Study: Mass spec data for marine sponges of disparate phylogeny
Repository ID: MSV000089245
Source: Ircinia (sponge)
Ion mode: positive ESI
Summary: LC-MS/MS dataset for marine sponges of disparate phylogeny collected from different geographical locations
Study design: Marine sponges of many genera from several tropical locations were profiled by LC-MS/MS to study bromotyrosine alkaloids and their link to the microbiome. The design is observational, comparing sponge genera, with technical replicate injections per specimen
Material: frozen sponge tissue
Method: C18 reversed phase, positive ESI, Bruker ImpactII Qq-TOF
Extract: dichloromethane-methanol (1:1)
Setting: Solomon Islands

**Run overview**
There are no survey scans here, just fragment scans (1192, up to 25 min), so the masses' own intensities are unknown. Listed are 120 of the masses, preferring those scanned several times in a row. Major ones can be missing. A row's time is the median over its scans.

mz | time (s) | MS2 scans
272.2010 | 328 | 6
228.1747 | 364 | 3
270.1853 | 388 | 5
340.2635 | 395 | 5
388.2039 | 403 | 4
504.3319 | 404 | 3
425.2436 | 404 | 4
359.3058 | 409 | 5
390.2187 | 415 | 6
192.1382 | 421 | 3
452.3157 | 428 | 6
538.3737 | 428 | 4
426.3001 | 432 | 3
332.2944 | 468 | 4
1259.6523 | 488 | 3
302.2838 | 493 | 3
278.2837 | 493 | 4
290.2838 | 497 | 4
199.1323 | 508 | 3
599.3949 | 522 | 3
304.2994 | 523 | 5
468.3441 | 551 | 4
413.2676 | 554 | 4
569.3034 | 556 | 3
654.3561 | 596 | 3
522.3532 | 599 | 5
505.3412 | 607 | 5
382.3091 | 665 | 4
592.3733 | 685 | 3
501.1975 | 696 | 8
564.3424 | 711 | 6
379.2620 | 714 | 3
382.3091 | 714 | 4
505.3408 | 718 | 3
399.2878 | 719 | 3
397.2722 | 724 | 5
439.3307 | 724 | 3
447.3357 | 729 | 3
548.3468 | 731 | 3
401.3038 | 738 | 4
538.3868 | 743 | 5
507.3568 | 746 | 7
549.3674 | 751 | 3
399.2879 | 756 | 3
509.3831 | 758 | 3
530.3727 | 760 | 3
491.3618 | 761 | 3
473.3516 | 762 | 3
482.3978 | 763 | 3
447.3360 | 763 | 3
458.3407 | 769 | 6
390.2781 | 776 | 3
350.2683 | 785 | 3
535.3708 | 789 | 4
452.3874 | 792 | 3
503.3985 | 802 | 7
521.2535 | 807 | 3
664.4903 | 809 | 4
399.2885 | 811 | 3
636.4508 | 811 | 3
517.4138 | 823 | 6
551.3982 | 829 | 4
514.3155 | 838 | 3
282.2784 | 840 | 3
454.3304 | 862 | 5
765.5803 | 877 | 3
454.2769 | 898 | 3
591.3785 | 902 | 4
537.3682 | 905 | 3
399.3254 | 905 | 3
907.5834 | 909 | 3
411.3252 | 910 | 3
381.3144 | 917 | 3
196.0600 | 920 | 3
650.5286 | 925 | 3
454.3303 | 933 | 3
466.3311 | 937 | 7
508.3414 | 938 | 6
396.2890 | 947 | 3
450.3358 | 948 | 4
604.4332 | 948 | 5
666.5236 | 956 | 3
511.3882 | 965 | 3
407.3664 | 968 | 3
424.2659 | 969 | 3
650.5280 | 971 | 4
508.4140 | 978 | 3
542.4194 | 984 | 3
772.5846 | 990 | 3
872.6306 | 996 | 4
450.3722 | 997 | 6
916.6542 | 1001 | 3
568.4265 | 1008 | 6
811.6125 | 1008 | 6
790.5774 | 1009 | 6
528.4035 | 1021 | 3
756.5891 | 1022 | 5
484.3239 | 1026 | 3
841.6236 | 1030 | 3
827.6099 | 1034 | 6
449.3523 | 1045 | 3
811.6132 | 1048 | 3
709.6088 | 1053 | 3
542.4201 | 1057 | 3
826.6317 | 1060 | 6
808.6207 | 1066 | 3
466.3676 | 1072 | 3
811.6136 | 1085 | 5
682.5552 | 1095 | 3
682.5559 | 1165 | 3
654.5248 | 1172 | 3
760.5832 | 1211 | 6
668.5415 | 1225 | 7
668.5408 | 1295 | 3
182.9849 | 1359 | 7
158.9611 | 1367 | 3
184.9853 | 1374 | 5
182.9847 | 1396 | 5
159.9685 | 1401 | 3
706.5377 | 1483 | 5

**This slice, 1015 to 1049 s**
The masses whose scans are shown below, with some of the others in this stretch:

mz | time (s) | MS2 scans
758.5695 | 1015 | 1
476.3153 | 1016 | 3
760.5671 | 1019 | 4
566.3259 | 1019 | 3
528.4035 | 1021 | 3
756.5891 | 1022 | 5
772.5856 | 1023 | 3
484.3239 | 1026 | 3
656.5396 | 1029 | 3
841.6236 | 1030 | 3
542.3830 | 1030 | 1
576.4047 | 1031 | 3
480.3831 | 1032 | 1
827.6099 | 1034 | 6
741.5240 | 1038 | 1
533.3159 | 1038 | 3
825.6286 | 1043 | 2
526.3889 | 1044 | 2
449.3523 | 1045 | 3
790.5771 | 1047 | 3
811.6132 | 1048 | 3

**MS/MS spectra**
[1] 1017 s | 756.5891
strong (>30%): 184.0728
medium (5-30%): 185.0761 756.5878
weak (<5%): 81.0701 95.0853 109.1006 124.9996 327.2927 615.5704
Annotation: Assigned product ions: 615.5704 C41H75O3+, 184.0728 C5H15NO4P+. Ion formula C43H83NO7P+; adduct and structure open. Confidence 0.93.

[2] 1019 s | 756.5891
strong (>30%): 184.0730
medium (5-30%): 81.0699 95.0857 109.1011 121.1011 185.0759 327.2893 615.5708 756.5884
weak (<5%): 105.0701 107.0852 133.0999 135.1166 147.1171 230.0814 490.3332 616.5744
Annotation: Ion formula C43H83NO7P+; adduct and structure open. Confidence 0.93.

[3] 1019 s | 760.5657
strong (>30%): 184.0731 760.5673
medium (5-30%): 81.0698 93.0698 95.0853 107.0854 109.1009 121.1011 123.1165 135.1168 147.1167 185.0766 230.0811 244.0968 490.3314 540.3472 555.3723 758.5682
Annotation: Tentatively the lipid PC 34:2 (C42H80NO8P, [M+H]+). What was isolated is the M+2 isotope of that ion. Confidence 0.57.

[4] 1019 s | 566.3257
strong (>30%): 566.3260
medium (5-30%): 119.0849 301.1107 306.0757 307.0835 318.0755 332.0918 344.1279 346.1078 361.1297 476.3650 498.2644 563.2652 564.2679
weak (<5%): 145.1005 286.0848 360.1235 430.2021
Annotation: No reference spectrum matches. Formula: undetermined. Mass differences fit C5H8 to 498.2644. Low-mass fragments fit 145.1005 C11H13+, 119.0849 C9H11+.

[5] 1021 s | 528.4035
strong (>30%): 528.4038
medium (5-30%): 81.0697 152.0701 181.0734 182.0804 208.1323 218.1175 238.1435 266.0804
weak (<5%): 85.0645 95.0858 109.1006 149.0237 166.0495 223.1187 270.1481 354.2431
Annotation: Level 4: C33H54NO4+.

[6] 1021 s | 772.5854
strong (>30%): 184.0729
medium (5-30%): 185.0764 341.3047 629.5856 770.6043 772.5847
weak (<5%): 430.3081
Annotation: Assigned product ions: 629.5856 C42H77O3+, 341.3047 C21H41O3+, 184.0729 C5H15NO4P+. Ion formula C43H83NO8P+; adduct and structure open. Confidence 1.00. Class: Glycerophospholipids.

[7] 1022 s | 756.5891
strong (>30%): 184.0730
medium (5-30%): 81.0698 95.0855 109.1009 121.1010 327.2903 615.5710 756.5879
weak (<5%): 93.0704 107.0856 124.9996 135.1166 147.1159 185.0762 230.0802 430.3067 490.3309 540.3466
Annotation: Ion formula C43H83NO7P+; adduct and structure open. Confidence 0.93.

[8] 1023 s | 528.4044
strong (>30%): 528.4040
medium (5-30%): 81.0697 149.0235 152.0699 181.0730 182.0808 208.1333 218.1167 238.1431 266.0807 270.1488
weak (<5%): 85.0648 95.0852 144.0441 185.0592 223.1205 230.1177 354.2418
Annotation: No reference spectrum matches. Tentative formulas, best first: C33H54NO4+, score 0.89. Low-mass fragments fit 95.0852 C7H11+, 85.0648 C5H9O+, 81.0697 C6H9+.

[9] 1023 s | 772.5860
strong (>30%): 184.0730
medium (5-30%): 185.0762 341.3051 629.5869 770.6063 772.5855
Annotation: Fragments: 629.5869 C42H77O3+, 341.3051 C21H41O3+, 184.0730 C5H15NO4P+. Ion formula C43H83NO8P+; adduct and structure open. Confidence 1.00.

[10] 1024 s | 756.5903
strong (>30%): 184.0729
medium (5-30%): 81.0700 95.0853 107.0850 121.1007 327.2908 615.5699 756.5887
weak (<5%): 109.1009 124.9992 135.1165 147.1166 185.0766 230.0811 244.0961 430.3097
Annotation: Assigned ions: 184.0729 C5H15NO4P+, 95.0853 C7H11+, 81.0700 C6H9+. Ion formula C43H83NO7P+; adduct and structure open. Confidence 0.93.

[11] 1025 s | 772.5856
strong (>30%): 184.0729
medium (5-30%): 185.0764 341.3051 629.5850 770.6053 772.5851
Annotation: Ion formula C43H83NO8P+; adduct and structure open. Confidence 1.00. Class: Glycerophospholipids.

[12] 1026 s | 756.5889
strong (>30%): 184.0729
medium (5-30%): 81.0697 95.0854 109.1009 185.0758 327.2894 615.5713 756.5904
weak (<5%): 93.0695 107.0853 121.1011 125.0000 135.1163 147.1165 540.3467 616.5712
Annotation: Assigned product ions: 184.0729 C5H15NO4P+, 81.0697 C6H9+. Ion formula C43H83NO7P+; adduct and structure open. Confidence 0.93. Class: Glycerophospholipids.

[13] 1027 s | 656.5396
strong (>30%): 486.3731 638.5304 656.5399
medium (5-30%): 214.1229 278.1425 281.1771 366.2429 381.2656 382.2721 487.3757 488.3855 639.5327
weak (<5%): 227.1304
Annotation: Assigned ions: 638.5304 C45H68NO+, 488.3855 C34H50NO+, 486.3731 C34H48NO+, 382.2721 C25H36NO2+, 366.2429 C24H32NO2+, 214.1229 C14H16NO+. Tentative composition C45H70NO2+. Confidence 0.67.

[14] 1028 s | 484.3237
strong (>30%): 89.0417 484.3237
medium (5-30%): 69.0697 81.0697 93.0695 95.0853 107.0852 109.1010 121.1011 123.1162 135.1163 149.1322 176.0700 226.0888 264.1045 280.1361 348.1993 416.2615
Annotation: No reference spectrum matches. Tentative formulas, best first: C30H46NO2S+, score 0.43. Mass differences fit C5H8 to 416.2615. Low-mass fragments fit 109.1010 C8H13+, 107.0852 C8H11+, 95.0853 C7H11+, 93.0695 C7H9+, 81.0697 C6H9+.

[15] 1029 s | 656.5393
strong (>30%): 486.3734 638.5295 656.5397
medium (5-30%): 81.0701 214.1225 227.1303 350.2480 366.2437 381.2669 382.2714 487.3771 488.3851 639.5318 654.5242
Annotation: Assigned ions: 638.5295 C45H68NO+, 486.3734 C34H48NO+, 382.2714 C25H36NO2+, 350.2480 C24H32NO+, 214.1225 C14H16NO+, 81.0701 C6H9+. Tentative composition C45H70NO2+. Confidence 0.67.

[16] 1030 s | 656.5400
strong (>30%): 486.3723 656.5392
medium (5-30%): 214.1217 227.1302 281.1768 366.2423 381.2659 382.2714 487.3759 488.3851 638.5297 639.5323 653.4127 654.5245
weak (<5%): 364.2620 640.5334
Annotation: Tentative composition C45H70NO2+. Confidence 0.67.

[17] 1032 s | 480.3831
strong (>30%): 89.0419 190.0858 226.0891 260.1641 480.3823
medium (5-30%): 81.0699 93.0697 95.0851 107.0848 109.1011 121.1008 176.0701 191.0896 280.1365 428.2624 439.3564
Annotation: Tentative composition C32H50NO2+. This scan alone may not settle the call. Confidence 0.62.
Ranked candidates for C32H49NO2 [M+H]+:
CCC(C)Cn1cc2c(c1)C1(C)C(OC(C)=O)CC3C4(C)CCCC(C)(C)C4CCC3(C)C1C=C2, p=19%
not listed, p=81%

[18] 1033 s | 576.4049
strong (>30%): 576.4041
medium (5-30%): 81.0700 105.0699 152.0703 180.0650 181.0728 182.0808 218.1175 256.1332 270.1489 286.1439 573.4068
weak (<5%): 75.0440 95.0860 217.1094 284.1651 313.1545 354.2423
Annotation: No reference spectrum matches. Tentative formulas, best first: C37H54NO4+, score 0.25. Low-mass fragments fit 152.0703 C8H10NO2+, 105.0699 C8H9+, 95.0860 C7H11+, 81.0700 C6H9+, 75.0440 C3H7O2+.

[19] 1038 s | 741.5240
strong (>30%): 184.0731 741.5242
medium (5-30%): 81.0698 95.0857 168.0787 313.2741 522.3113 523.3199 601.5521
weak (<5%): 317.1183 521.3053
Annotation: Tentative composition C41H75NO8P+.

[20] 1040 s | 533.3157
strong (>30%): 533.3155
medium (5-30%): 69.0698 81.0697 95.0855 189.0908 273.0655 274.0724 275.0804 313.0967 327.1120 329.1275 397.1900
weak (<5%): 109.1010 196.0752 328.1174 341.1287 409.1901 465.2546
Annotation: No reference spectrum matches. Tentative formulas, best first: C36H41N2O2+, score 0.39. Mass differences fit C5H8 to 465.2546. Low-mass fragments fit 109.1010 C8H13+, 95.0855 C7H11+, 81.0697 C6H9+, 69.0698 C5H9+.

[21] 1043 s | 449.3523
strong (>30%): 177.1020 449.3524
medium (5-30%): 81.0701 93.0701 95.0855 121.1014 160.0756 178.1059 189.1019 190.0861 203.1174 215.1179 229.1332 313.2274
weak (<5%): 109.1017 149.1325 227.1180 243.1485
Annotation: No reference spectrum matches. Tentative formulas, best first: C30H45N2O+, score 0.48. Low-mass fragments fit 121.1014 C9H13+, 95.0855 C7H11+, 93.0701 C7H9+, 81.0701 C6H9+.

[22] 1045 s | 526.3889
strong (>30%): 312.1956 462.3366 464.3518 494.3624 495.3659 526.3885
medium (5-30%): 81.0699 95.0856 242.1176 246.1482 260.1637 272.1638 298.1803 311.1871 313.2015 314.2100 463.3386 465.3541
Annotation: Tentative composition C33H52NO4+. Confidence 0.79.

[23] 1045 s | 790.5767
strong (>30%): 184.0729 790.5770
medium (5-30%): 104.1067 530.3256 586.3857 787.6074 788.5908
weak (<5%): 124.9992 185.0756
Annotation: Lipid: PC O-38:7 (C46H80NO7P, [M+H]+).

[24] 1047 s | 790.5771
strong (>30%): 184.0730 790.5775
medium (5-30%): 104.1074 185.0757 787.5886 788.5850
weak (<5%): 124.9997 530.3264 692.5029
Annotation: Level 3: PC O-38:7 | C46H80NO7P | [M+H]+.

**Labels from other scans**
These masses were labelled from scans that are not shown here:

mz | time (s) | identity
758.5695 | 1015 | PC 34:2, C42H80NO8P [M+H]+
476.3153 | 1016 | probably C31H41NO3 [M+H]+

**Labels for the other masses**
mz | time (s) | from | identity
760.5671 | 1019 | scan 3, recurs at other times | perhaps an isotope peak of C42H81NO8P+ (perhaps background, or a peak's tail)
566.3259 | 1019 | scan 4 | unassigned
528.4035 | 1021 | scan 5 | C33H54NO4+
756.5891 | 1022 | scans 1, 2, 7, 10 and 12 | C43H83NO7P+
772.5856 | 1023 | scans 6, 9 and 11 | C43H83NO8P+
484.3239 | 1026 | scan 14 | unassigned
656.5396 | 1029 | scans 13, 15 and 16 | tentatively C45H70NO2+
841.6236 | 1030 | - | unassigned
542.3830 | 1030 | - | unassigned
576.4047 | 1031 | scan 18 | unassigned
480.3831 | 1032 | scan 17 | tentatively C32H50NO2+
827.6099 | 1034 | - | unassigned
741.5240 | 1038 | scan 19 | perhaps an isotope peak of C41H75NO8P+
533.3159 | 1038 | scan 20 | unassigned
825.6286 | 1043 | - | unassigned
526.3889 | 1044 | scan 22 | tentatively C33H52NO4+
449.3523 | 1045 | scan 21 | unassigned
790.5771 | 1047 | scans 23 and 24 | PC O-38:7, C46H80NO7P [M+H]+
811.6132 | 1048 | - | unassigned